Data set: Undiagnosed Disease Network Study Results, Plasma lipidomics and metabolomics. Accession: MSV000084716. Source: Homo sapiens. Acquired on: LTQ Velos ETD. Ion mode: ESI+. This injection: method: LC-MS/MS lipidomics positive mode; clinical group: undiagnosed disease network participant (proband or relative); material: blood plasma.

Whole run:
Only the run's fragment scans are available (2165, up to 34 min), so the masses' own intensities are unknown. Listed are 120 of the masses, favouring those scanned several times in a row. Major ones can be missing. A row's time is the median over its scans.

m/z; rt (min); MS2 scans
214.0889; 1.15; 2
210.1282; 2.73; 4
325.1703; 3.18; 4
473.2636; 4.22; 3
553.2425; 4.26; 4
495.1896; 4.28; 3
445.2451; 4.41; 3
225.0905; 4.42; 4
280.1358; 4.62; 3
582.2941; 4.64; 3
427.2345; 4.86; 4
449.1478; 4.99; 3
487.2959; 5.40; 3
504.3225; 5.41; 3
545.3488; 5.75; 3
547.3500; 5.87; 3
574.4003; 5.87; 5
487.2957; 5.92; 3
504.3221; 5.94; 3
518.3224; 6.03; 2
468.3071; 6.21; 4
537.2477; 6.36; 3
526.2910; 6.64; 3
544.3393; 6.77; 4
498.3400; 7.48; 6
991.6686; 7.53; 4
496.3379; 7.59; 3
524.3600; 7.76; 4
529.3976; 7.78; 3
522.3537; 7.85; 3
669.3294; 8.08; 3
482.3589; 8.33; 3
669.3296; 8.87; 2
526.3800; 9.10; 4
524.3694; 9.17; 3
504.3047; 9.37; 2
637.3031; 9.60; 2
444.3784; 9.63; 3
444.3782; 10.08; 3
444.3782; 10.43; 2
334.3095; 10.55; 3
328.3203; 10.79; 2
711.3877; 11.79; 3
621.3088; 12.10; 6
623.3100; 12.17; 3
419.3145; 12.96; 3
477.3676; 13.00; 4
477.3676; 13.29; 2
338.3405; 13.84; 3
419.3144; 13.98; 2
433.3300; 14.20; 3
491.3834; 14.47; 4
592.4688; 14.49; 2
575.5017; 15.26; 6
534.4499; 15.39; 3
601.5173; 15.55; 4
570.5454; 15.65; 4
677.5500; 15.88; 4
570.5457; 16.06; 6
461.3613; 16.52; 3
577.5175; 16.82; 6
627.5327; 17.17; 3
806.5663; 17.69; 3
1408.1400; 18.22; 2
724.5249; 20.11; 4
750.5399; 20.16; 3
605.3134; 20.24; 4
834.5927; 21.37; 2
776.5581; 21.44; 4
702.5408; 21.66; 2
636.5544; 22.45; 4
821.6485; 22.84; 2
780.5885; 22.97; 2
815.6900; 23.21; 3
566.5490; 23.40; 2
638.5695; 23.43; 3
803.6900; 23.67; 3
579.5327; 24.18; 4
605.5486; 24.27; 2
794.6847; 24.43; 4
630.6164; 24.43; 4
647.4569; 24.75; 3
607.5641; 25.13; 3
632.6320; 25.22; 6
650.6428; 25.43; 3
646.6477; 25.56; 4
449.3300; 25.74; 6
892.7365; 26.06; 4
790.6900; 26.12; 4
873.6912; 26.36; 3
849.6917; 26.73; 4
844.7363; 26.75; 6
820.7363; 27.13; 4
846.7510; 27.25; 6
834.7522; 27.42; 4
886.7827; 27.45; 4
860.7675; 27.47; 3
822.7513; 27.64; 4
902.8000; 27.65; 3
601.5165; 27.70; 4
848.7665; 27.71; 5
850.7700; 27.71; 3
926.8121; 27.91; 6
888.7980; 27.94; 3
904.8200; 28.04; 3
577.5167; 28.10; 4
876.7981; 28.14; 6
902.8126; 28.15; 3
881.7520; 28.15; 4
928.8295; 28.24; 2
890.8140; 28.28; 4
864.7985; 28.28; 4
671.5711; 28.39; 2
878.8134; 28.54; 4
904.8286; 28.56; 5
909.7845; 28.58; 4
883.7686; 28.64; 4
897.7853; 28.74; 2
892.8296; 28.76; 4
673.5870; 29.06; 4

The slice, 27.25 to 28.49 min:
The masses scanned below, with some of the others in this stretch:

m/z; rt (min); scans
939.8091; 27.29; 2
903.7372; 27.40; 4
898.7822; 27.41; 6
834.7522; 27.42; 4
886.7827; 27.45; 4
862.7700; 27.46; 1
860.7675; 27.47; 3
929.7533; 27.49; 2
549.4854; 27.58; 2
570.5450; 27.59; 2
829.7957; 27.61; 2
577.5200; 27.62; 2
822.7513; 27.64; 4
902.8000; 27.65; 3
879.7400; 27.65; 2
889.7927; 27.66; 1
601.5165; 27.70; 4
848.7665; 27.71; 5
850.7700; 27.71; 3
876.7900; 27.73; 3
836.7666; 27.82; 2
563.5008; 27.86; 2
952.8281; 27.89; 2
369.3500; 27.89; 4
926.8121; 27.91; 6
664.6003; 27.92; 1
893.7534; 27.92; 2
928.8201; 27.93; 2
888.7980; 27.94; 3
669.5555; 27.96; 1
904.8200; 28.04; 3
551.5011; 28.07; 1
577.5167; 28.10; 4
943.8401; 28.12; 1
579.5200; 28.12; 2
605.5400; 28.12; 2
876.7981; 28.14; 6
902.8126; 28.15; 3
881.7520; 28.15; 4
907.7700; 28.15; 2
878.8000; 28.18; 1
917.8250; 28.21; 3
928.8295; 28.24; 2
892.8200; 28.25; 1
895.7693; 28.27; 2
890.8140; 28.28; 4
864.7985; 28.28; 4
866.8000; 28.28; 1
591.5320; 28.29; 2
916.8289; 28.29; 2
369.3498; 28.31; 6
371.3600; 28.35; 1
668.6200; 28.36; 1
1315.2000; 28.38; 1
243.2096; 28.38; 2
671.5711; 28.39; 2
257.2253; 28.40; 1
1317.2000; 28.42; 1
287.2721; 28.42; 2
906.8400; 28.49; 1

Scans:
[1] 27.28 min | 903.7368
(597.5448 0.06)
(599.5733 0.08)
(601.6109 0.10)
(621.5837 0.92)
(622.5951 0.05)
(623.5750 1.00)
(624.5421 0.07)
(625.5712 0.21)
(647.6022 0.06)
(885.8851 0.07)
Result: Best ion formula, uncertain: C57H100NaO6+. A better scan would help confirm this.

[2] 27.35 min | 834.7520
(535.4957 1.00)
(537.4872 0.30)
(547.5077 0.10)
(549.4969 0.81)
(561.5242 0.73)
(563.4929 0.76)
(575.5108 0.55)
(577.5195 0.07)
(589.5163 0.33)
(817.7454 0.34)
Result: Best ion formula, uncertain: C52H100NO6+. Confidence 0.87.
Peak formulas, by exact mass: 589.5163 C38H69O4+; 577.5195 C37H69O4+; 561.5242 C37H69O3+; 547.5077 C36H67O3+; 537.4872 C34H65O4+

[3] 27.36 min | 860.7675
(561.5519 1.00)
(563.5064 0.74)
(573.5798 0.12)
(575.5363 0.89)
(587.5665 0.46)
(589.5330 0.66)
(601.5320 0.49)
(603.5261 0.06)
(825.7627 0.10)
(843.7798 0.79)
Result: Best ion formula, uncertain: C54H102NO6+.

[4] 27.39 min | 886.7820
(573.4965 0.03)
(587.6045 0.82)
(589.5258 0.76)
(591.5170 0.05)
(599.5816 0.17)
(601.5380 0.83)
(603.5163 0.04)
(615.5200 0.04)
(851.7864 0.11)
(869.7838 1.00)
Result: Ion formula C56H104NO6+; adduct and structure open. Confidence 0.92. Class: Glycerolipids. A better scan would help confirm this.
Peak formulas, by exact mass: 869.7838 C56H103NO5+•; 601.5380 C36H73O6+

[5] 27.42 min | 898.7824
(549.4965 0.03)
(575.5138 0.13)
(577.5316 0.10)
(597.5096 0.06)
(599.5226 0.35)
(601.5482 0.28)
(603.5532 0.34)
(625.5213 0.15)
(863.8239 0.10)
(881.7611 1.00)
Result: Best ion formula, uncertain: C57H104NO6+.

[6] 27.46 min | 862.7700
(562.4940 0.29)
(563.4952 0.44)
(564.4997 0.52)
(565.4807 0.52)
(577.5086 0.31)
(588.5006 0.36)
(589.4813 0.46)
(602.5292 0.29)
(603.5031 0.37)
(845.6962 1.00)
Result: Best ion formula, uncertain: C54H102NO6+. What was isolated is the M+2 isotope of that ion.

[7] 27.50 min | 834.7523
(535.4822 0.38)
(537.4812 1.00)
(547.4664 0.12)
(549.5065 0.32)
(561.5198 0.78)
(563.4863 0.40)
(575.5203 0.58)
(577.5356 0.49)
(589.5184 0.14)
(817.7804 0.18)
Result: Ion formula C52H100NO6+; adduct and structure open. A better scan would help confirm this.

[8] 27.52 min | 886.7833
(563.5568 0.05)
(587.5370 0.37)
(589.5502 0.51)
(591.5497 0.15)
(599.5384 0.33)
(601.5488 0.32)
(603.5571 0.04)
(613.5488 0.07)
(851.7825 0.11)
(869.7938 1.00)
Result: Best ion formula, uncertain: C56H104NO6+. A better scan would help confirm this.

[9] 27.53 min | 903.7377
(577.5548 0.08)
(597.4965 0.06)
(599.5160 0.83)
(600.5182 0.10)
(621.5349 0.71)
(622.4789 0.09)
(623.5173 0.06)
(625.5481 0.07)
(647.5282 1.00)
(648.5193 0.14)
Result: Ion formula C57H100NaO6+; adduct and structure open. A better scan would help confirm this.

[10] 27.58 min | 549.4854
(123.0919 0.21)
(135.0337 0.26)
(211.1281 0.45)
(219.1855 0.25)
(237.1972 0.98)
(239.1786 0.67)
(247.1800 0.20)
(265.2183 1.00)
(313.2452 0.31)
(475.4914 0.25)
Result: Ion formula C35H65O4+; adduct and structure open. A better scan would help confirm this.

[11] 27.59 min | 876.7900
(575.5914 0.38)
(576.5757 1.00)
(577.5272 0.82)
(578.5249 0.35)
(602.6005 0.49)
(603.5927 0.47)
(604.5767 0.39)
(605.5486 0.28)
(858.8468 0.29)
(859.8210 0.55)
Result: Best ion formula, uncertain: C55H104NO6+. What was isolated is the M+2 isotope of that ion.

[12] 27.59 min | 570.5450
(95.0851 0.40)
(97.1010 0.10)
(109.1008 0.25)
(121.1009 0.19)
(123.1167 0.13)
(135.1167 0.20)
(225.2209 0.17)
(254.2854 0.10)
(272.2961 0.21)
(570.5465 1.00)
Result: Small ions: 135.1167 C10H15+, 123.1167 C9H15+, 121.1009 C9H13+, 109.1008 C8H13+, 97.1010 C7H13+, 95.0851 C7H11+. No formula scored well. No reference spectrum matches.

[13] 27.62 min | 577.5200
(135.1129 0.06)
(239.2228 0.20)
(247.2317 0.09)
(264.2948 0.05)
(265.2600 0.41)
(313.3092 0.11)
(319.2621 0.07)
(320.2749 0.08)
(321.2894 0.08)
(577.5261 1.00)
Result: Small ions: 135.1129 C5H15N2O2+. No formula scored well. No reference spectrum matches.

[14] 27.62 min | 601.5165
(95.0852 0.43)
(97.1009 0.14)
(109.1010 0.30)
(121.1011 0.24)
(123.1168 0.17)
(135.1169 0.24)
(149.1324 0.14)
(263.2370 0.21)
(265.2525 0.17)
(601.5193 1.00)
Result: Best ion formula, uncertain: C39H69O4+. Confidence 0.85.
Peak formulas, by exact mass: 601.5193 C39H69O4+ (precursor); 265.2525 C18H33O+; 263.2370 C18H31O+; 149.1324 C11H17+; 135.1169 C10H15+; 123.1168 C9H15+; 121.1011 C9H13+; 109.1010 C8H13+; 97.1009 C7H13+; 95.0852 C7H11+

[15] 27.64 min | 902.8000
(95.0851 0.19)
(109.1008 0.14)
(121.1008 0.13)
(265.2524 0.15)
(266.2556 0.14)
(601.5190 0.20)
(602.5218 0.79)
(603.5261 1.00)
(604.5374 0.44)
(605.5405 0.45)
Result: Small ions: 121.1008 C9H13+, 109.1008 C8H13+, 95.0851 C7H11+. No formula scored well. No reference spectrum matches.

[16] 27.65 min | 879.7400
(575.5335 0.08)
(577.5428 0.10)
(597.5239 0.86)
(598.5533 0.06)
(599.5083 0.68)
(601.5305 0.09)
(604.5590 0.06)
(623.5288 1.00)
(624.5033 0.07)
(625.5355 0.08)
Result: Ion formula C55H100NaO6+; adduct and structure open. A better scan would help confirm this.

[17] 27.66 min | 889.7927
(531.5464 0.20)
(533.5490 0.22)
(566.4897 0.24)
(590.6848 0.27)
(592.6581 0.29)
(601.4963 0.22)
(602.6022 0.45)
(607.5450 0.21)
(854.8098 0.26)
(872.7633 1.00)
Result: Best ion formula, uncertain: C55H105N2O6+. This ion alone may not settle the call.

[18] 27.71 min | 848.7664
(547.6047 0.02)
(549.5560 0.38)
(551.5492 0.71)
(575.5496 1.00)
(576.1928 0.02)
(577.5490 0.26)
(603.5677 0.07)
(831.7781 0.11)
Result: Ion formula C53H102NO6+; adduct and structure open. A better scan would help confirm this.

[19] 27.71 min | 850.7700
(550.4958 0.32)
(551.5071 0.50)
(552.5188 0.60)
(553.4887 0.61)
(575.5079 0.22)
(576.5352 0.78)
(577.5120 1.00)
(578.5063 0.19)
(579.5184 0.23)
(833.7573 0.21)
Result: Best ion formula, uncertain: C53H102NO6+. What was isolated is the M+2 isotope of that ion.

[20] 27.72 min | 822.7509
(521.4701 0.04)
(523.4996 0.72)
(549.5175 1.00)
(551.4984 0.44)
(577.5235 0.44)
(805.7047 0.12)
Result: Best ion formula, uncertain: C51H100NO6+. A better scan would help confirm this.

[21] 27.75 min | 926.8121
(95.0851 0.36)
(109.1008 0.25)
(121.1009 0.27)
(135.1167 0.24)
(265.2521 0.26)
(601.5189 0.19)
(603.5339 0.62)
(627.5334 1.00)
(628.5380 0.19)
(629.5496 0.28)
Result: Level 3: TG 56:5 | C59H104O6 | [M+NH4]+.
Peak formulas, by exact mass: 629.5496 C41H73O4+; 627.5334 C41H71O4+; 603.5339 C39H71O4+; 601.5189 C39H69O4+; 265.2521 C18H33O+; 135.1167 C10H15+; 121.1009 C9H13+; 109.1008 C8H13+; 95.0851 C7H11+

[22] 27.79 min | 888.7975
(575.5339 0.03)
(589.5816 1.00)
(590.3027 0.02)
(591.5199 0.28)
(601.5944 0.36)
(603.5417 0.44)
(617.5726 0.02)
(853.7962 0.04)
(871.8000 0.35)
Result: Best ion formula, uncertain: C56H106NO6+.

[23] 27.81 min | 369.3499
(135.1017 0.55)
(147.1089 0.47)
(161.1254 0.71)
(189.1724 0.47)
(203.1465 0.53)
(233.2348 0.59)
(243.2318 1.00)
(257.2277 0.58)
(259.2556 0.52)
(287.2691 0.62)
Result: Best ion formula, uncertain: C27H45+. A better scan would help confirm this. Some main peaks are unassigned, so the spectrum may be mixed.

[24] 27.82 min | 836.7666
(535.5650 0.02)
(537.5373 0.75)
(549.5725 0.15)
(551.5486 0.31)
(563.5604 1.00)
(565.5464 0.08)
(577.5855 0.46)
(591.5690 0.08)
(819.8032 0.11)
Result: Best ion formula, uncertain: C52H102NO6+. A better scan would help confirm this.

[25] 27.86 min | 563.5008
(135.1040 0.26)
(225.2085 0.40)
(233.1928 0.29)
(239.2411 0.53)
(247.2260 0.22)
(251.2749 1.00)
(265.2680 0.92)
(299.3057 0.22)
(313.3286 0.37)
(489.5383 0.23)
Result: Ion formula C36H67O4+; adduct and structure open. A better scan would help confirm this.

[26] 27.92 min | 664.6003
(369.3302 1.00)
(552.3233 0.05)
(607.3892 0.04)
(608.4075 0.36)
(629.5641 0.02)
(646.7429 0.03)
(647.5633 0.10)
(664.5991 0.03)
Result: Best ion formula, uncertain: C45H78NO2+. A better scan would help confirm this. Some main peaks are unassigned, so the spectrum may be mixed.

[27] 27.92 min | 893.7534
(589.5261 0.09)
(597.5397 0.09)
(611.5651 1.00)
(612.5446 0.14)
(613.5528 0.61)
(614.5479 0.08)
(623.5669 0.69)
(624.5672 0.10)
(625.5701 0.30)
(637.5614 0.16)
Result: Ion formula C56H102NaO6+; adduct and structure open. A better scan would help confirm this.

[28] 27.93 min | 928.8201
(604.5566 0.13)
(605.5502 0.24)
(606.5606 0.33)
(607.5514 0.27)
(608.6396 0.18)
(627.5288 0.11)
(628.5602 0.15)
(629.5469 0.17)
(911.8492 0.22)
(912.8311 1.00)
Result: Best ion formula, uncertain: C59H108NO6+. What was isolated is the M+2 isotope of that ion.

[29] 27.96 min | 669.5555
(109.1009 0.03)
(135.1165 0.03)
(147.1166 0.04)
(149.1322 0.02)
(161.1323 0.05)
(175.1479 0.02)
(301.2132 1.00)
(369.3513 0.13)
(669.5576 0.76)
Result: A weak lead: CE 18:3, C45H74O2, [M+Na]+. Confidence 0.55.
Peak formulas, by exact mass: 669.5576 C45H74NaO2+ (precursor); 369.3513 C27H45+; 301.2132 C18H30NaO2+; 161.1323 C12H17+; 147.1166 C11H15+

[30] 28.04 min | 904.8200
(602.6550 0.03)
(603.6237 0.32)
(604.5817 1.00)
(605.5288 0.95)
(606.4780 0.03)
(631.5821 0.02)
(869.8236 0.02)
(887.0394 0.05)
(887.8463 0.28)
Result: Best ion formula, uncertain: C57H108NO6+. What was isolated is the M+2 isotope of that ion.

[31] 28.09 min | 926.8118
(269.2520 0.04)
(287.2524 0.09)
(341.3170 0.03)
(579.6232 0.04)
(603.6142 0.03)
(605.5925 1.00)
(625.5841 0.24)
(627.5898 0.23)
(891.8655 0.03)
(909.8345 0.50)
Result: Best ion formula, uncertain: C59H108NO6+.

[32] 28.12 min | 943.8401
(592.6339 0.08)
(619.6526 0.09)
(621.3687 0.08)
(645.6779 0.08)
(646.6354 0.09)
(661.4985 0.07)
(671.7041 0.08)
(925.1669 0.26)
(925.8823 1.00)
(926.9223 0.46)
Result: Best ion formula, uncertain: C59H111N2O6+. This ion alone may not settle the call. Some main peaks are unassigned, so the spectrum may be mixed.

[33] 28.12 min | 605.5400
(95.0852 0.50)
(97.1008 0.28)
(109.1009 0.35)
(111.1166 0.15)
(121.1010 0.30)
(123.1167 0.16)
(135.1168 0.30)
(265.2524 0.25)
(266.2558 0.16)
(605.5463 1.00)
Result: Small ions: 135.1168 C10H15+, 123.1167 C9H15+, 121.1010 C9H13+, 111.1166 C8H15+, 109.1009 C8H13+, 97.1008 C7H13+, 95.0852 C7H11+. No formula scored well. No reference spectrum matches.

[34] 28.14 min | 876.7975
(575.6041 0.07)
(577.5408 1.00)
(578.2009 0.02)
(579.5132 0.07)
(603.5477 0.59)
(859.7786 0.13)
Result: Best ion formula, uncertain: C55H106NO6+. A better scan would help confirm this. Confidence 0.72.

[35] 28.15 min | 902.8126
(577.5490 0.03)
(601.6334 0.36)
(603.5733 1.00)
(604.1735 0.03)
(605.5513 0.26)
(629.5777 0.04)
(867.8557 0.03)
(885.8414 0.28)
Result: Best ion formula, uncertain: C57H108NO6+.

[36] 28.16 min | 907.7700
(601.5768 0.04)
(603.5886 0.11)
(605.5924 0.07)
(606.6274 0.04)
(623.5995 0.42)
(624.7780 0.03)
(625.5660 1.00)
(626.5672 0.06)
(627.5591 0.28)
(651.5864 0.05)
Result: Ion formula C57H104NaO6+; adduct and structure open. A better scan would help confirm this.

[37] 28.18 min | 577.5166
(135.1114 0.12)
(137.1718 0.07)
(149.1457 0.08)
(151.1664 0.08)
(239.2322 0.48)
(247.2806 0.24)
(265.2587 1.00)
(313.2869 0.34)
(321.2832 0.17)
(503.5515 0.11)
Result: Best ion formula, uncertain: C37H69O4+. A better scan would help confirm this.

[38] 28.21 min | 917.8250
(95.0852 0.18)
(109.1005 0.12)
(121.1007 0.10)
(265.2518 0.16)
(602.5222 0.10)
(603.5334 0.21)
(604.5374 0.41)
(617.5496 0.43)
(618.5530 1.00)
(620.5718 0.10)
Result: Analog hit: TG 53:3 | [M+NH4]+ | delta +29.0265 | +CH3N. Ion C57H109N2O6+, neutral C57H105NO6. The link is tentative.
Peak formulas, by exact mass: 617.5496 C40H73O4+; 603.5334 C39H71O4+; 265.2518 C18H33O+; 121.1007 C9H13+; 109.1005 C8H13+; 95.0852 C7H11+

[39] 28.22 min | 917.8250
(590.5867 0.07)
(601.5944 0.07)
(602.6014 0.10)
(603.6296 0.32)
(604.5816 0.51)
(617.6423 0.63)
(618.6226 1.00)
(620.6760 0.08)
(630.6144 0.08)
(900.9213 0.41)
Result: Best ion formula, uncertain: C57H109N2O6+. This ion alone may not settle the call.

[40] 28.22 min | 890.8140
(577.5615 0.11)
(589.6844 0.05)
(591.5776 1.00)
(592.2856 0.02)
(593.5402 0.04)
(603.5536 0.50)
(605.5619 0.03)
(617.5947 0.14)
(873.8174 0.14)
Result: Best ion formula, uncertain: C56H108NO6+.

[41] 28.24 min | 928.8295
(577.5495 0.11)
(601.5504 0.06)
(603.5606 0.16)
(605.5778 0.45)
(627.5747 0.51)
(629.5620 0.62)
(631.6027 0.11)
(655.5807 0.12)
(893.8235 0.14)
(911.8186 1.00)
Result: Ion formula C59H110NO6+; adduct and structure open.

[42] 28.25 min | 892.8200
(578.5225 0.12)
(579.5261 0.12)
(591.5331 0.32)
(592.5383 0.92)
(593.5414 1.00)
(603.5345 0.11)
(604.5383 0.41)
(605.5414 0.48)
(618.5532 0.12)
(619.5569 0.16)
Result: Best ion formula, uncertain: C56H108NO6+. What was isolated is the M+2 isotope of that ion.

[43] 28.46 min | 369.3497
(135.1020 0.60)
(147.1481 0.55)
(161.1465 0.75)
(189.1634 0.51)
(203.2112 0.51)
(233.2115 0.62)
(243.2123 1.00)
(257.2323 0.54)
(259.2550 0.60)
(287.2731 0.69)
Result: Best ion formula, uncertain: C27H45+. A better scan would help confirm this. Some main peaks are unassigned, so the spectrum may be mixed.

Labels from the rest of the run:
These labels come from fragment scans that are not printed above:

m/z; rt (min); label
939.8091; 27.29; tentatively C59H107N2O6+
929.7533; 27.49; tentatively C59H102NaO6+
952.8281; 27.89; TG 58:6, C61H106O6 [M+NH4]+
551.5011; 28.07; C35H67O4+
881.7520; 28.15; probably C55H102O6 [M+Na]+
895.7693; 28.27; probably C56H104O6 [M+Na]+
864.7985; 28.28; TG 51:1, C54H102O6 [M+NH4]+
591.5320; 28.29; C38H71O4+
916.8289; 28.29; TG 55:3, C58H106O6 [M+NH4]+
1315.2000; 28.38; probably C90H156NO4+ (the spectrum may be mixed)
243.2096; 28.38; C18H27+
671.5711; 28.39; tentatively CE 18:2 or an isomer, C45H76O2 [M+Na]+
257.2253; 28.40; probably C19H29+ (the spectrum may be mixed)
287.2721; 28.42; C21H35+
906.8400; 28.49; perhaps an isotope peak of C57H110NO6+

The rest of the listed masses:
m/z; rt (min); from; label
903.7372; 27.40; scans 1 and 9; tentatively C57H100NaO6+
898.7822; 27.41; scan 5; tentatively C57H104NO6+
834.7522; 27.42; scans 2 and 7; tentatively C52H100NO6+
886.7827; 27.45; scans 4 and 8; probably C56H104NO6+
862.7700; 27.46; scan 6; perhaps an isotope peak of C54H102NO6+
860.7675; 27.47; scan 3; tentatively C54H102NO6+
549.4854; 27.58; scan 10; probably C35H65O4+
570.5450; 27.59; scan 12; not assigned
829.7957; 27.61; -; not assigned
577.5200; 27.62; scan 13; not assigned
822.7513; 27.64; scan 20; tentatively C51H100NO6+
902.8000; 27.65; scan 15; not assigned
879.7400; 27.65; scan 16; probably C55H100NaO6+
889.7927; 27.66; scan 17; tentatively C55H105N2O6+
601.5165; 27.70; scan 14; tentatively C39H69O4+
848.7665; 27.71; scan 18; probably C53H102NO6+
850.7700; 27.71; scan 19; perhaps an isotope peak of C53H102NO6+
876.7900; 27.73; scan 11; perhaps an isotope peak of C55H104NO6+
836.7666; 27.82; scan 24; tentatively C52H102NO6+
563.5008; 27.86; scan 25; probably C36H67O4+
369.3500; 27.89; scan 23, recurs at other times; tentatively C27H45+ (the spectrum may be mixed) (perhaps background, or a peak's tail)
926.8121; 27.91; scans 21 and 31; TG 56:5, C59H104O6 [M+NH4]+
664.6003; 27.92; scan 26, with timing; probably [M+NH4]+ of the molecule that gives 669.5555 (tentatively CE 18:3)
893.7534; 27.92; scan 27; probably C56H102NaO6+
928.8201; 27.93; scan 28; perhaps an isotope peak of C59H108NO6+
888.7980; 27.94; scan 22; tentatively C56H106NO6+
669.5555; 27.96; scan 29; tentatively CE 18:3, C45H74O2 [M+Na]+
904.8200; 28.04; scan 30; perhaps an isotope peak of C57H108NO6+
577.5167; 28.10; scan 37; tentatively C37H69O4+
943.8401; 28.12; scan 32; tentatively C59H111N2O6+ (the spectrum may be mixed)
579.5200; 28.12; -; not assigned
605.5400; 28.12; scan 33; not assigned
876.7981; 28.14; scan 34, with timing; probably [M+NH4]+ of the molecule that gives 881.7520 (C55H102O6)
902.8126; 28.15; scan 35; tentatively C57H108NO6+
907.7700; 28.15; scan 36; probably C57H104NaO6+
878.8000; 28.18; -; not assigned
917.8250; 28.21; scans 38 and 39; probably C57H105NO6 [M+NH4]+
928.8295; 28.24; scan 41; probably C59H110NO6+
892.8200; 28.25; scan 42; perhaps an isotope peak of C56H108NO6+
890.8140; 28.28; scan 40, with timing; probably [M+NH4]+ of the molecule that gives 895.7693 (C56H104O6)
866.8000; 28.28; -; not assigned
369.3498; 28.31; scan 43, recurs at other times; tentatively C27H45+ (the spectrum may be mixed) (perhaps background, or a peak's tail)
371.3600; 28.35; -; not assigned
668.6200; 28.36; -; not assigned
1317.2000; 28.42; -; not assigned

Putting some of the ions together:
- At 27.96 min, 2 masses probably come from one molecule, tentatively CE 18:3 (C45H74O2): 669.5555 [M+Na]+ and 664.6003 [M+NH4]+.
- At 28.15 min, 2 masses probably come from one molecule, C55H102O6: 881.7520 [M+Na]+ and 876.7981 [M+NH4]+.
- At 28.27 min, 2 masses probably come from one molecule, C56H104O6: 895.7693 [M+Na]+ and 890.8140 [M+NH4]+.